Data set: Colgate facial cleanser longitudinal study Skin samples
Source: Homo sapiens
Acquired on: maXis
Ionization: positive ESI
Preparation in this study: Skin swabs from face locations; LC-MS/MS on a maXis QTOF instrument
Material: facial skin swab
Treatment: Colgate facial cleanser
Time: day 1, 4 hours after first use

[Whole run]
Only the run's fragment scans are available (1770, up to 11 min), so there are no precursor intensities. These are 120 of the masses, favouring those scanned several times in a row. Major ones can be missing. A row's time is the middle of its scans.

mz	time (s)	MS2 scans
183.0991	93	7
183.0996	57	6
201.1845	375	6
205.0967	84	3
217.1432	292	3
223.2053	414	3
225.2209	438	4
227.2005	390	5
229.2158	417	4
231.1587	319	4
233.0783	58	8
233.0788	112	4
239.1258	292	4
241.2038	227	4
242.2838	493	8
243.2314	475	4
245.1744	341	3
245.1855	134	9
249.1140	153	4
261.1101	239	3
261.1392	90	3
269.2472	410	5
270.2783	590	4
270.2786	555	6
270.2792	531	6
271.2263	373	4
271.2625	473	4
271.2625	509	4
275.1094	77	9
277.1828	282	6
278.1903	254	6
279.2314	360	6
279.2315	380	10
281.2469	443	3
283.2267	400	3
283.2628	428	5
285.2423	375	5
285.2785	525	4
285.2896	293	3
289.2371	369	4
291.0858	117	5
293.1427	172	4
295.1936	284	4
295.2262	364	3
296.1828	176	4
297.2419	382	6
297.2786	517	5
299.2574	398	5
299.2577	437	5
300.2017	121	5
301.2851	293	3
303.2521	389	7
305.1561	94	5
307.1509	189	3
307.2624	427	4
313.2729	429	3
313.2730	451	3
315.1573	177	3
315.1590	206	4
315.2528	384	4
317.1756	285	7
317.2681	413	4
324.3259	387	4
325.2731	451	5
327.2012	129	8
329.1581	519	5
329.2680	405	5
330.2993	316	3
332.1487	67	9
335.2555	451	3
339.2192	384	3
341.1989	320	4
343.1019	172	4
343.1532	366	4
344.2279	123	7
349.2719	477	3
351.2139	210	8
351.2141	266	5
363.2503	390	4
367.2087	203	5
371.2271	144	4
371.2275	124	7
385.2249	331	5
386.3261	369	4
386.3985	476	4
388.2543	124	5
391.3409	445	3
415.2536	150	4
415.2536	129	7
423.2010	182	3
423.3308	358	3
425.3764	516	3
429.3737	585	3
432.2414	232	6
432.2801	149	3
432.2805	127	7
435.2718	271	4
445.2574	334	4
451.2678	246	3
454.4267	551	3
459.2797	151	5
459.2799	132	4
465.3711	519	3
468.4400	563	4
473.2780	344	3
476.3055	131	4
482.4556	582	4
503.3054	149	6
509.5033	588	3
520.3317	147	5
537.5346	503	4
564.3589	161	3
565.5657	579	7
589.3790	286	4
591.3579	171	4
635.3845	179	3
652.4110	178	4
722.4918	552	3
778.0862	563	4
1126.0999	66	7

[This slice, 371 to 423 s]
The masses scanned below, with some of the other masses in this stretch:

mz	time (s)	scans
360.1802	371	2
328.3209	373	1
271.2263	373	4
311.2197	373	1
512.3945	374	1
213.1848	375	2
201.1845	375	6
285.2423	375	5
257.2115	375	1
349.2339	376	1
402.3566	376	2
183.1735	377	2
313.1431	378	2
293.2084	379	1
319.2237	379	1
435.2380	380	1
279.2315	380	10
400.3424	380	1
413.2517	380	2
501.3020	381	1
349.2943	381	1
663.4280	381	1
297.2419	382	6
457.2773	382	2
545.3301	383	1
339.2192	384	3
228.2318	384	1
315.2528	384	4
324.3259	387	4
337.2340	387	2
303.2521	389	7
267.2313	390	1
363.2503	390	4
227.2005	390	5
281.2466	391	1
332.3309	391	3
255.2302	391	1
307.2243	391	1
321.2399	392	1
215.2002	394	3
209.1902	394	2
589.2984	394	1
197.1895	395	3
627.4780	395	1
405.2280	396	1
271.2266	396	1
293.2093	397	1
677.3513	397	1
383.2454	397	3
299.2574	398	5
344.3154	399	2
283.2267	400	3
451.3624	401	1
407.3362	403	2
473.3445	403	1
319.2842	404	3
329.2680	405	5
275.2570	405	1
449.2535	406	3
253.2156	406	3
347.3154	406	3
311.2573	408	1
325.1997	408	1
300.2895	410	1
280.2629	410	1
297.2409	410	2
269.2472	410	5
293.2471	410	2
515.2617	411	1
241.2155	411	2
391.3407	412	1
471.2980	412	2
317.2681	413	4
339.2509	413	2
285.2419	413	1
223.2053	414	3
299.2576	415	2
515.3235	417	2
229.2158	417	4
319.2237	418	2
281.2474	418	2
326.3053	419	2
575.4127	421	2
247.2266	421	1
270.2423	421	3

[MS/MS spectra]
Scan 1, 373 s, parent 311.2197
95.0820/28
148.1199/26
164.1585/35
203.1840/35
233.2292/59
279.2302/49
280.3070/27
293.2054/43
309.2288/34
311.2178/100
The ion is C16H32NaO4+. Another ion of the same compound would help confirm this.

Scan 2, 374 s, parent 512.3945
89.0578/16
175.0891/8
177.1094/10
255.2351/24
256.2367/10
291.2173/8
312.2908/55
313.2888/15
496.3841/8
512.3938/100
Ion formula probably C29H54NO6+.

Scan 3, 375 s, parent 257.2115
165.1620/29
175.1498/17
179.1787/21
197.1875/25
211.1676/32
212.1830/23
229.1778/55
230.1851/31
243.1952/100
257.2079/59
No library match. Formula candidates: C15H29O3+ 0.57. If C15H29O3+: assigned ions: 243.1952 C14H27O3+, 229.1778 C13H25O3+, 211.1676 C13H23O2+, 179.1787 C13H23+, 165.1620 C12H21+.

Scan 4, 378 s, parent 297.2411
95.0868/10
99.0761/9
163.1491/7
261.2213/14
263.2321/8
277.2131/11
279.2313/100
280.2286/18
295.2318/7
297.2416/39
The ion is C18H33O3+.
Assigned peaks:
- m/z 163.1491 C12H19+
- m/z 261.2213 C18H29O+ loss of 2 H2O
- m/z 279.2313 C18H31O2+ loss of H2O
- m/z 297.2416 C18H33O3+ precursor

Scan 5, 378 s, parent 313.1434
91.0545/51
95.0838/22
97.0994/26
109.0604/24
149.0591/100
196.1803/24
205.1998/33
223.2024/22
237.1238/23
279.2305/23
Likely formula C19H20O4 ([M+H]+, ion C19H21O4+). Some main peaks are unassigned, so the spectrum may be mixed.

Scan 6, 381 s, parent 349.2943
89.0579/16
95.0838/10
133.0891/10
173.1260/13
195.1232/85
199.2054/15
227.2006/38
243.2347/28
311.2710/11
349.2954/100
Likely formula C19H40O5 ([M+H]+, ion C19H41O5+).

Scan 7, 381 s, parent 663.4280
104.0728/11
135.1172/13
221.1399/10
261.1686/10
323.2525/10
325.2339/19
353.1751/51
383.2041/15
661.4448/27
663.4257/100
Ion formula probably C32H64NaO12+. Another ion of the same compound would help confirm this.

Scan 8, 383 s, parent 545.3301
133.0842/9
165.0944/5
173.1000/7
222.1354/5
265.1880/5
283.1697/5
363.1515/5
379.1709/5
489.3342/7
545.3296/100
Ion formula probably C25H53O10S+. This scan alone may not settle the call.

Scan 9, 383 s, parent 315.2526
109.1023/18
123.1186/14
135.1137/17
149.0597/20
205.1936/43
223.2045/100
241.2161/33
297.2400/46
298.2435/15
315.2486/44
Likely formula C18H34O4 ([M+H]+, ion C18H35O4+). Class: Glycerolipids.
Assigned peaks:
- m/z 205.1936 C15H25+
- m/z 223.2045 C15H27O+ loss of C3H8O3
- m/z 241.2161 C15H29O2+ loss of C3H6O2
- m/z 297.2400 C18H33O3+ loss of H2O
- m/z 315.2486 C18H35O4+ precursor

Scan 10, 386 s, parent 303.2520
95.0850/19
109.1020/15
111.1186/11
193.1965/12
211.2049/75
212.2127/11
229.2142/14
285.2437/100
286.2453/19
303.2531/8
C17H34O4, [M+H]+: MG 14:0 or an isomer (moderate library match).
Assigned peaks:
- m/z 95.0850 C7H11+
- m/z 109.1020 C8H13+
- m/z 211.2049 C14H27O+ loss of C3H8O3
- m/z 229.2142 C14H29O2+ loss of C3H6O2
- m/z 285.2437 C17H33O3+ loss of H2O
- m/z 303.2531 C17H35O4+ precursor

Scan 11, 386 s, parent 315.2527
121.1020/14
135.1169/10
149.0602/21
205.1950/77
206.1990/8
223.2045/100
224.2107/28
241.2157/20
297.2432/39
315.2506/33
Likely formula C18H34O4 ([M+H]+, ion C18H35O4+). Class: Glycerolipids.
Assigned peaks:
- m/z 121.1020 C9H13+
- m/z 135.1169 C10H15+
- m/z 205.1950 C15H25+
- m/z 223.2045 C15H27O+ loss of C3H8O3
- m/z 241.2157 C15H29O2+ loss of C3H6O2
- m/z 297.2432 C18H33O3+ loss of H2O
- m/z 315.2506 C18H35O4+ precursor

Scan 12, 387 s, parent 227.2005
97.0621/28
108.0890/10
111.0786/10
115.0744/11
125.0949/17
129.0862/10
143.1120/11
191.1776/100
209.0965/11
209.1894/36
Likely formula C14H26O2 ([M+H]+, ion C14H27O2+). Class: Lactones.
Candidates for C14H26O2 [M+H]+, with the chance of each:
- 39% delta-Tetradecalactone, CCCCCCCCCC1CCCC(=O)O1
- 27% gamma-Tetradecalactone, CCCCCCCCCCC1CCC(=O)O1
- 7% 5-(5-methylnonyl)oxolan-2-one, CCCCC(C)CCCCC1CCC(=O)O1
- 4% 5-methyl-6-octyloxan-2-one, CCCCCCCCC1OC(=O)CCC1C
- 3% 10-pentyloxecan-2-one, CCCCCC1CCCCCCCC(=O)O1
- 20% none of these
Assigned peaks:
- m/z 115.0744 C6H11O2+
- m/z 125.0949 C8H13O+
- m/z 191.1776 C14H23+ loss of 2 H2O
- m/z 209.1894 C14H25O+ loss of H2O

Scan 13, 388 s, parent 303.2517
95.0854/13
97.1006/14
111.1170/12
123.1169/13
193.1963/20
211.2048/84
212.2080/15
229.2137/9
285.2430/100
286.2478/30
Level 3: C17H34O4 | [M+H]+ | MG 14:0 or isomer.
Assigned peaks:
- m/z 95.0854 C7H11+
- m/z 97.1006 C7H13+
- m/z 111.1170 C8H15+
- m/z 123.1169 C9H15+
- m/z 211.2048 C14H27O+ loss of C3H8O3
- m/z 285.2430 C17H33O3+ loss of H2O

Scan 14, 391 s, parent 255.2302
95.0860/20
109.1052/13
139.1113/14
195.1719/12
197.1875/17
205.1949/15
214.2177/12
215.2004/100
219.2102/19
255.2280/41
The ion is C16H31O2+.
Assigned peaks:
- m/z 95.0860 C7H11+
- m/z 139.1113 C9H15O+
- m/z 205.1949 C15H25+
- m/z 215.2004 C13H27O2+ loss of C3H4
- m/z 219.2102 C16H27+ loss of 2 H2O

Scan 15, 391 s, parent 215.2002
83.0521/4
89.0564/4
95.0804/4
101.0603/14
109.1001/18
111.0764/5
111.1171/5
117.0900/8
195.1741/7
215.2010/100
The ion is C13H27O2+.
Assigned peaks:
- m/z 101.0603 C5H9O2+
- m/z 109.1001 C8H13+
- m/z 111.1171 C8H15+
- m/z 117.0900 C6H13O2+ loss of C7H14
- m/z 215.2010 C13H27O2+ precursor

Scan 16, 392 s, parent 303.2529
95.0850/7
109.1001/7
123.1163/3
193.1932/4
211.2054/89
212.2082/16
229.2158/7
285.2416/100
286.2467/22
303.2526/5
[M+H]+ of MG 14:0, C17H34O4; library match, given at the level the spectrum supports. Class: monoacylglycerol.
Assigned peaks:
- m/z 95.0850 C7H11+
- m/z 109.1001 C8H13+
- m/z 123.1163 C9H15+
- m/z 193.1932 C14H25+
- m/z 211.2054 C14H27O+ loss of C3H8O3
- m/z 229.2158 C14H29O2+ loss of C3H6O2
- m/z 285.2416 C17H33O3+ loss of H2O
- m/z 303.2526 C17H35O4+ precursor

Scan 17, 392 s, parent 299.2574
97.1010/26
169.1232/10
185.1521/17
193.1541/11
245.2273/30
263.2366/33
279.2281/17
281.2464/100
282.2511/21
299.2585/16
The ion is C18H35O3+.
Candidates for C18H34O3 [M+H]+, with the chance of each:
- 16% 12-Oxooctadecanoic acid, CCCCCCC(=O)CCCCCCCCCCC(=O)O
- 7% 9-Oxooctadecanoic acid, CCCCCCCCCC(=O)CCCCCCCC(=O)O
- 7% 8-[3-(2-hydroxyoctyl)oxiran-2-yl]octanal, CCCCCCC(O)CC1OC1CCCCCCCC=O
- 5% 10-Oxooctadecanoic acid, CCCCCCCCC(=O)CCCCCCCCC(=O)O
- 65% none of these
Assigned peaks:
- m/z 97.1010 C7H13+
- m/z 169.1232 C10H17O2+
- m/z 185.1521 C11H21O2+
- m/z 245.2273 C18H29+ loss of 3 H2O
- m/z 263.2366 C18H31O+ loss of 2 H2O
- m/z 281.2464 C18H33O2+ loss of H2O
- m/z 299.2585 C18H35O3+ precursor

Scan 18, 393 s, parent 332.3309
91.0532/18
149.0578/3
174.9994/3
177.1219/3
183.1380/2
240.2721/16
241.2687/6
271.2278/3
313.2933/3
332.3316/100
[M]+ of C23H42N; a weak lead is Benzyl-dimethyl-tetradecylammonium, CCCCCCCCCCCCCC[N+](C)(C)Cc1ccccc1 or something close to it.

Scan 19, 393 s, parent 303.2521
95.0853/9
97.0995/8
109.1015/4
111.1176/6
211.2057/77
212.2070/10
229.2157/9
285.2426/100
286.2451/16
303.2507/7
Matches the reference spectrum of MG 14:0: C17H34O4, ion [M+H]+. Branching and the place of the chain on the backbone are not determined. Class: monoacylglycerol.
Assigned peaks:
- m/z 95.0853 C7H11+
- m/z 109.1015 C8H13+
- m/z 111.1176 C8H15+
- m/z 211.2057 C14H27O+ loss of C3H8O3
- m/z 229.2157 C14H29O2+ loss of C3H6O2
- m/z 285.2426 C17H33O3+ loss of H2O
- m/z 303.2507 C17H35O4+ precursor

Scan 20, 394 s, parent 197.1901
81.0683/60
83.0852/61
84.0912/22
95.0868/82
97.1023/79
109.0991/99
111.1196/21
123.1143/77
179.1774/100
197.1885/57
The ion is C13H25O+. This scan alone may not settle the call.

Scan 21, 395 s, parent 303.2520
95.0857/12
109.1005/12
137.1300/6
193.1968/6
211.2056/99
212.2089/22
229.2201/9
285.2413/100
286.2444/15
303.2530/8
[M+H]+ of MG 14:0, C17H34O4; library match, given at the level the spectrum supports. Class: monoacylglycerol.
Assigned peaks:
- m/z 95.0857 C7H11+
- m/z 109.1005 C8H13+
- m/z 211.2056 C14H27O+ loss of C3H8O3
- m/z 285.2413 C17H33O3+ loss of H2O
- m/z 303.2530 C17H35O4+ precursor

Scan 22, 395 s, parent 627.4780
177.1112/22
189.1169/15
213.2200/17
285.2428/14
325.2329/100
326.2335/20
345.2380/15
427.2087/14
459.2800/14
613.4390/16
The ion is C34H68NaO8+. This scan alone may not settle the call.
Assigned peaks:
- m/z 213.2200 C14H29O+
- m/z 285.2428 C17H33O3+
- m/z 325.2329 C17H34NaO4+

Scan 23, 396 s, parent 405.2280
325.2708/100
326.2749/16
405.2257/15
Likely formula C18H38O6S ([M+Na]+, ion C18H38NaO6S+). Class: Organic sulfuric acids and derivatives.
Candidates for C18H38O6S [M+Na]+, with the chance of each:
- 43% 2-(2-tetradecoxyethoxy)ethyl hydrogen sulfate, CCCCCCCCCCCCCCOCCOCCOS(=O)(=O)O
- 57% none of these
Assigned peaks:
- m/z 325.2708 C18H38NaO3+ loss of SO3
- m/z 405.2257 C18H38NaO6S+ precursor

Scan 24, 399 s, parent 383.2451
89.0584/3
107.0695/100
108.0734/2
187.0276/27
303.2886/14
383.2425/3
Appears at about the same time as scan 23, and together they fit one molecule, C18H38O6S, as [M+Na]+ there and [M+H]+ here. Likely 2-(2-tetradecoxyethoxy)ethyl hydrogen sulfate, CCCCCCCCCCCCCCOCCOCCOS(=O)(=O)O or a close isomer (C18H38O6S, [M+H]+). Class: Organic sulfuric acids and derivatives.
Assigned peaks:
- m/z 107.0695 C4H11O3+
- m/z 187.0276 C4H11O6S+
- m/z 303.2886 C18H39O3+ loss of SO3
- m/z 383.2425 C18H39O6S+ precursor

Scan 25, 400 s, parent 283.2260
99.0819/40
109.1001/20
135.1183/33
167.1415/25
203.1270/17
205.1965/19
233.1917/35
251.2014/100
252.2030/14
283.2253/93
The ion is C17H31O3+.

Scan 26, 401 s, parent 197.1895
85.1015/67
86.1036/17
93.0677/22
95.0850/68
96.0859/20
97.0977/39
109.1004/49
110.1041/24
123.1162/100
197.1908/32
The ion is C13H25O+.
Assigned peaks:
- m/z 85.1015 C6H13+
- m/z 95.0850 C7H11+
- m/z 109.1004 C8H13+ loss of C5H12O
- m/z 123.1162 C9H15+ loss of C4H10O
- m/z 197.1908 C13H25O+ precursor

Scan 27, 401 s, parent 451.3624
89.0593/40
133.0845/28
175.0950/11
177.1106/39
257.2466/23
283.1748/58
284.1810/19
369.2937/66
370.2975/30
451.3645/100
Likely formula C24H50O7 ([M+H]+, ion C24H51O7+). Class: Organooxygen compounds.
Assigned peaks:
- m/z 175.0950 C8H15O4+
- m/z 257.2466 C16H33O2+
- m/z 283.1748 C12H27O7+
- m/z 451.3645 C24H51O7+ precursor

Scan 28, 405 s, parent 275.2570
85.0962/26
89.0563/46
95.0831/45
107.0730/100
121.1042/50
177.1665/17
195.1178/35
Ion formula probably C16H35O3+.

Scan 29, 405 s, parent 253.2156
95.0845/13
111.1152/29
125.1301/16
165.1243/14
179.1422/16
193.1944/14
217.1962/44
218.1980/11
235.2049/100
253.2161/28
The ion is C16H29O2+.
Assigned peaks:
- m/z 95.0845 C7H11+
- m/z 179.1422 C12H19O+ loss of C4H10O
- m/z 193.1944 C14H25+ loss of C2H4O2
- m/z 217.1962 C16H25+ loss of 2 H2O
- m/z 235.2049 C16H27O+ loss of H2O
- m/z 253.2161 C16H29O2+ precursor

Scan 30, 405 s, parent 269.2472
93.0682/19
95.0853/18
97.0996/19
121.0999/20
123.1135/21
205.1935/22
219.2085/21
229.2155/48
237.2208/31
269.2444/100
The ion is C17H33O2+.
Assigned peaks:
- m/z 95.0853 C7H11+
- m/z 97.0996 C7H13+
- m/z 121.0999 C9H13+
- m/z 205.1935 C15H25+
- m/z 219.2085 C16H27+
- m/z 229.2155 C14H29O2+ loss of C3H4
- m/z 237.2208 C16H29O+ loss of CH4O
- m/z 269.2444 C17H33O2+ precursor

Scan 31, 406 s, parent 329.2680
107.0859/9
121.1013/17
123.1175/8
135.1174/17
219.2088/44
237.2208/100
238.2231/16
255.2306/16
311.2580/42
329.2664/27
The ion is C19H37O4+.
Assigned peaks:
- m/z 107.0859 C8H11+
- m/z 121.1013 C9H13+
- m/z 123.1175 C9H15+
- m/z 135.1174 C10H15+
- m/z 219.2088 C16H27+
- m/z 237.2208 C16H29O+ loss of C3H8O3
- m/z 255.2306 C16H31O2+ loss of C3H6O2
- m/z 311.2580 C19H35O3+ loss of H2O
- m/z 329.2664 C19H37O4+ precursor

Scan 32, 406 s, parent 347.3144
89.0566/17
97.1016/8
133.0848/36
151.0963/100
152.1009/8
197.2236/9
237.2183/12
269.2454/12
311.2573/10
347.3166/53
Likely formula C20H42O4 ([M+H]+, ion C20H43O4+). Class: Organooxygen compounds.
Candidates for C20H42O4 [M+H]+, with the chance of each:
- 38% 2-[2-(2-tetradecoxyethoxy)ethoxy]ethanol, CCCCCCCCCCCCCCOCCOCCOCCO
- 4% 2-[2-(2-tetradecan-7-yloxyethoxy)ethoxy]ethanol, CCCCCCCC(CCCCCC)OCCOCCOCCO
- 58% none of these
Assigned peaks:
- m/z 97.1016 C7H13+
- m/z 151.0963 C6H15O4+
- m/z 269.2454 C17H33O2+
- m/z 347.3166 C20H43O4+ precursor

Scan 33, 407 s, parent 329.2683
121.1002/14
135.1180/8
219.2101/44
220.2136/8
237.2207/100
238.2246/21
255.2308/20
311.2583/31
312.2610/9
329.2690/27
The ion is C19H37O4+.
Assigned peaks:
- m/z 121.1002 C9H13+
- m/z 219.2101 C16H27+
- m/z 237.2207 C16H29O+ loss of C3H8O3
- m/z 255.2308 C16H31O2+ loss of C3H6O2
- m/z 311.2583 C19H35O3+ loss of H2O
- m/z 329.2690 C19H37O4+ precursor

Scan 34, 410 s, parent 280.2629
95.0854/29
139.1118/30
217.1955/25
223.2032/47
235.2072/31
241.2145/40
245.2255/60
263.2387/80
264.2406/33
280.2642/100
The ion is C18H34NO+.

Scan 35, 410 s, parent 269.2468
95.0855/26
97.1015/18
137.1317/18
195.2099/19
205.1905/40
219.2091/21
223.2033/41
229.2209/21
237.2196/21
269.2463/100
The ion is C17H33O2+.
Assigned peaks:
- m/z 95.0855 C7H11+
- m/z 97.1015 C7H13+
- m/z 137.1317 C10H17+
- m/z 195.2099 C14H27+ loss of C3H6O2
- m/z 219.2091 C16H27+
- m/z 223.2033 C15H27O+ loss of C2H6O
- m/z 237.2196 C16H29O+ loss of CH4O
- m/z 269.2463 C17H33O2+ precursor

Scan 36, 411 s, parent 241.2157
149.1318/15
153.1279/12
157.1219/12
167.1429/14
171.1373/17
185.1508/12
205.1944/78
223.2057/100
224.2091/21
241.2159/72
Likely formula C15H28O2 ([M+H]+, ion C15H29O2+).
Assigned peaks:
- m/z 153.1279 C10H17O+ loss of C5H12O
- m/z 157.1219 C9H17O2+ loss of C6H12
- m/z 167.1429 C11H19O+ loss of C4H10O
- m/z 171.1373 C10H19O2+ loss of C5H10
- m/z 205.1944 C15H25+ loss of 2 H2O
- m/z 223.2057 C15H27O+ loss of H2O
- m/z 241.2159 C15H29O2+ precursor

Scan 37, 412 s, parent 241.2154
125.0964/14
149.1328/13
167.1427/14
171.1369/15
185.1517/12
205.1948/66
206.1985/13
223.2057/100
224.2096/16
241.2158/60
Likely formula C15H28O2 ([M+H]+, ion C15H29O2+).
Assigned peaks:
- m/z 125.0964 C8H13O+
- m/z 167.1427 C11H19O+ loss of C4H10O
- m/z 171.1369 C10H19O2+ loss of C5H10
- m/z 185.1517 C11H21O2+ loss of C4H8
- m/z 205.1948 C15H25+ loss of 2 H2O
- m/z 223.2057 C15H27O+ loss of H2O
- m/z 241.2158 C15H29O2+ precursor

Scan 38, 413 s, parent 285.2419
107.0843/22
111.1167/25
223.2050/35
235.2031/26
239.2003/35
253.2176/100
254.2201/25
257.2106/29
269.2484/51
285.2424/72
The ion is C17H33O3+.
Assigned peaks:
- m/z 107.0843 C8H11+
- m/z 111.1167 C8H15+
- m/z 223.2050 C15H27O+ loss of C2H6O2
- m/z 235.2031 C16H27O+
- m/z 239.2003 C15H27O2+ loss of C2H6O
- m/z 253.2176 C16H29O2+ loss of CH4O
- m/z 257.2106 C15H29O3+ loss of C2H4
- m/z 285.2424 C17H33O3+ precursor

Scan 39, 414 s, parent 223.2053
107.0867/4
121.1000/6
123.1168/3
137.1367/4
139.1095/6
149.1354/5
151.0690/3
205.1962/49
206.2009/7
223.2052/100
Elutes with scan 36, and the two masses fit one molecule, C15H28O2, as [M+H]+ there and [M+H-H2O]+ here. The ion is then C15H27O+.
Assigned peaks:
- m/z 121.1000 C9H13+
- m/z 123.1168 C9H15+
- m/z 205.1962 C15H25+ loss of H2O
- m/z 223.2052 C15H27O+ precursor

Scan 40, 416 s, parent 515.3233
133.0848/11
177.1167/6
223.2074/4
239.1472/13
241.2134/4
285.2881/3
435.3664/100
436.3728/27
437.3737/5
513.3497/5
[M+H]+ of C24H50O9S; a weak lead is CCCCCCCCCCCCCCOCCOCCOCCOCCOCCOS(=O)(=O)O or something close to it.
Assigned peaks:
- m/z 133.0848 C6H13O3+
- m/z 435.3664 C24H51O6+ loss of SO3

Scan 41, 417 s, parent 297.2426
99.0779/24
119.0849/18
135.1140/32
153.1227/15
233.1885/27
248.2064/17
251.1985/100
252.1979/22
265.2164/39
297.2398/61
The ion is C18H33O3+.
Assigned peaks:
- m/z 119.0849 C9H11+
- m/z 233.1885 C16H25O+
- m/z 251.1985 C16H27O2+ loss of C2H6O
- m/z 265.2164 C17H29O2+ loss of CH4O
- m/z 297.2398 C18H33O3+ precursor

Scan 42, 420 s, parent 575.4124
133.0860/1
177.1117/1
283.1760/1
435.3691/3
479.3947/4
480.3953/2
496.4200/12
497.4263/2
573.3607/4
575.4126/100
The ion is C29H60NaO9+. Another ion of the same compound would help confirm this.

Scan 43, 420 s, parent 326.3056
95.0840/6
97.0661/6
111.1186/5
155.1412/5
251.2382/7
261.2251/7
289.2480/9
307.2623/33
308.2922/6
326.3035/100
Ion formula probably C20H40NO2+.

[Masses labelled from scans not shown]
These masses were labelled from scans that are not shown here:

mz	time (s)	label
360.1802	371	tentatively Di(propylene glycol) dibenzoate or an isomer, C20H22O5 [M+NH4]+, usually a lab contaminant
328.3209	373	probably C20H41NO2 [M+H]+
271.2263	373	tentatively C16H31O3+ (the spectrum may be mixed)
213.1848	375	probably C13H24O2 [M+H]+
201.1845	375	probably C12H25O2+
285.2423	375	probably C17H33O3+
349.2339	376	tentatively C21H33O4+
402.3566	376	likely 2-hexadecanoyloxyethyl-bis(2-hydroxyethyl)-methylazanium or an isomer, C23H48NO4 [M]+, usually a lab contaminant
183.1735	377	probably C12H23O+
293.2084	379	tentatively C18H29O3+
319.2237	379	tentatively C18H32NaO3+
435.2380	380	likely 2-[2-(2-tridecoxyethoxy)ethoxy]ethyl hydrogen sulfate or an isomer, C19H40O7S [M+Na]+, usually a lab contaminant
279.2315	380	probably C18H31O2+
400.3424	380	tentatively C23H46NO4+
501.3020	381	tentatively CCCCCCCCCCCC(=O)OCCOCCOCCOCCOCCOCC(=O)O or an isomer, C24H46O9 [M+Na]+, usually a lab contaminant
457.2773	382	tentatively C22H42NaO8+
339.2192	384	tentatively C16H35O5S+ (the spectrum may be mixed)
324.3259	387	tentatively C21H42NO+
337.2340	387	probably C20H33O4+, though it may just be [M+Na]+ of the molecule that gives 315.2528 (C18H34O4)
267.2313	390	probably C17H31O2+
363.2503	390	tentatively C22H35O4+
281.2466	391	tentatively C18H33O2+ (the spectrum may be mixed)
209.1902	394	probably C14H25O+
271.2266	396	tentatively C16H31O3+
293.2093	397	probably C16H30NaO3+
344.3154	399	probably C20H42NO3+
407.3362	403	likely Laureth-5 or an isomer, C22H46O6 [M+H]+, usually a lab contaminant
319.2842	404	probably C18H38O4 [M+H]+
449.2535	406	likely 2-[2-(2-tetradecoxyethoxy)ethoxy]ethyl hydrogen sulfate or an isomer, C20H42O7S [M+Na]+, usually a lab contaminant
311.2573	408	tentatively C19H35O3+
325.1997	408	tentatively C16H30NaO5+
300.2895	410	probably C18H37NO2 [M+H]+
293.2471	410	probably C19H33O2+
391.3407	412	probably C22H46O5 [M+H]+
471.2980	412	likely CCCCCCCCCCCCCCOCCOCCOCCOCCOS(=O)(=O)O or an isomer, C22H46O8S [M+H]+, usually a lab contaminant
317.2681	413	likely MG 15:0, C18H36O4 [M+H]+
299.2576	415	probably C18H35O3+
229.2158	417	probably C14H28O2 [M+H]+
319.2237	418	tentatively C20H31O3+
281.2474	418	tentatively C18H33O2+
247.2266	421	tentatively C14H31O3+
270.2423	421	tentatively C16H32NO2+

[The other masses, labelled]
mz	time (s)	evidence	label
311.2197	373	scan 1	probably C16H32NaO4+
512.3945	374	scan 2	tentatively C29H54NO6+
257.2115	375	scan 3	unknown
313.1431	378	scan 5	probably C19H20O4 [M+H]+ (the spectrum may be mixed)
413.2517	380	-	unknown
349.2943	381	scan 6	probably C19H40O5 [M+H]+
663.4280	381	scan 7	tentatively C32H64NaO12+
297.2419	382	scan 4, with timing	probably [M+H-H2O]+ of the molecule that gives 315.2528 (C18H34O4)
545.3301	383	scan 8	tentatively C25H53O10S+
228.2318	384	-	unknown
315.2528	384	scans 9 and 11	probably C18H34O4 [M+H]+
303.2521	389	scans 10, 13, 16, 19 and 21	putatively MG 14:0, C17H34O4 [M+H]+
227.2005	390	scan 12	probably C14H26O2 [M+H]+
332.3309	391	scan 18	tentatively Benzyl-dimethyl-tetradecylammonium or an isomer, C23H42N [M]+, usually a lab contaminant
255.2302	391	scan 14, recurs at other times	C16H31O2+ (perhaps background, or a peak's tail)
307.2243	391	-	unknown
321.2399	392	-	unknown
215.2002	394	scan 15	C13H27O2+
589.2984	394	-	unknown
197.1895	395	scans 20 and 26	probably C13H25O+
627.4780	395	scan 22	probably C34H68NaO8+
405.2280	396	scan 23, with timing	probably [M+Na]+ of the molecule that gives 383.2454 (C18H38O6S), usually a lab contaminant
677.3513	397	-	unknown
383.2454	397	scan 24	likely 2-(2-tetradecoxyethoxy)ethyl hydrogen sulfate or an isomer, C18H38O6S [M+H]+, usually a lab contaminant
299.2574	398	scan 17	C18H35O3+
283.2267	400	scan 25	probably C17H31O3+
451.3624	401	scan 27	probably C24H50O7 [M+H]+
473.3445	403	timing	probably [M+Na]+ of the molecule that gives 451.3624 (C24H50O7)
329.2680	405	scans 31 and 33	C19H37O4+
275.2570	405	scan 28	tentatively C16H35O3+
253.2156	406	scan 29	C16H29O2+
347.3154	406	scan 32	probably C20H42O4 [M+H]+
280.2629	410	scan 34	probably C18H34NO+
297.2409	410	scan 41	C18H33O3+
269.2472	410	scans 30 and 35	C17H33O2+
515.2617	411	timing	probably [M+2Na-H]+ of the molecule that gives 471.2980 (likely CCCCCCCCCCCCCCOCCOCCOCCOCCOS(=O)(=O)O or an isomer), usually a lab contaminant
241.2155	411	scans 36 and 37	probably C15H28O2 [M+H]+
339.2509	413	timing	probably [M+Na]+ of the molecule that gives 317.2681 (likely MG 15:0)
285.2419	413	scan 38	C17H33O3+
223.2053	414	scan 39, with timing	probably [M+H-H2O]+ of the molecule that gives 241.2155 (C15H28O2)
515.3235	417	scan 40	tentatively CCCCCCCCCCCCCCOCCOCCOCCOCCOCCOS(=O)(=O)O or an isomer, C24H50O9S [M+H]+, usually a lab contaminant
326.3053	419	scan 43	tentatively C20H40NO2+
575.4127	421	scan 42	probably C29H60NaO9+

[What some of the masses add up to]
- At 384 s, 2 masses probably come from one molecule, C18H34O4: 315.2528 [M+H]+ and 297.2419 [M+H-H2O]+.
- At 397 s, 2 masses probably come from one molecule, likely 2-(2-tetradecoxyethoxy)ethyl hydrogen sulfate or an isomer (C18H38O6S), usually a lab contaminant: 383.2454 [M+H]+ and 405.2280 [M+Na]+.
- At 401 s, 2 masses probably come from one molecule, C24H50O7: 451.3624 [M+H]+ and 473.3445 [M+Na]+.
- At 411 s, 2 masses probably come from one molecule, C15H28O2: 241.2155 [M+H]+ and 223.2053 [M+H-H2O]+.
- At 412 s, 2 masses probably come from one molecule, likely CCCCCCCCCCCCCCOCCOCCOCCOCCOS(=O)(=O)O or an isomer (C22H46O8S), usually a lab contaminant: 471.2980 [M+H]+ and 515.2617 [M+2Na-H]+.
- At 413 s, 2 masses probably come from one molecule, likely MG 15:0 (C18H36O4): 317.2681 [M+H]+ and 339.2509 [M+Na]+.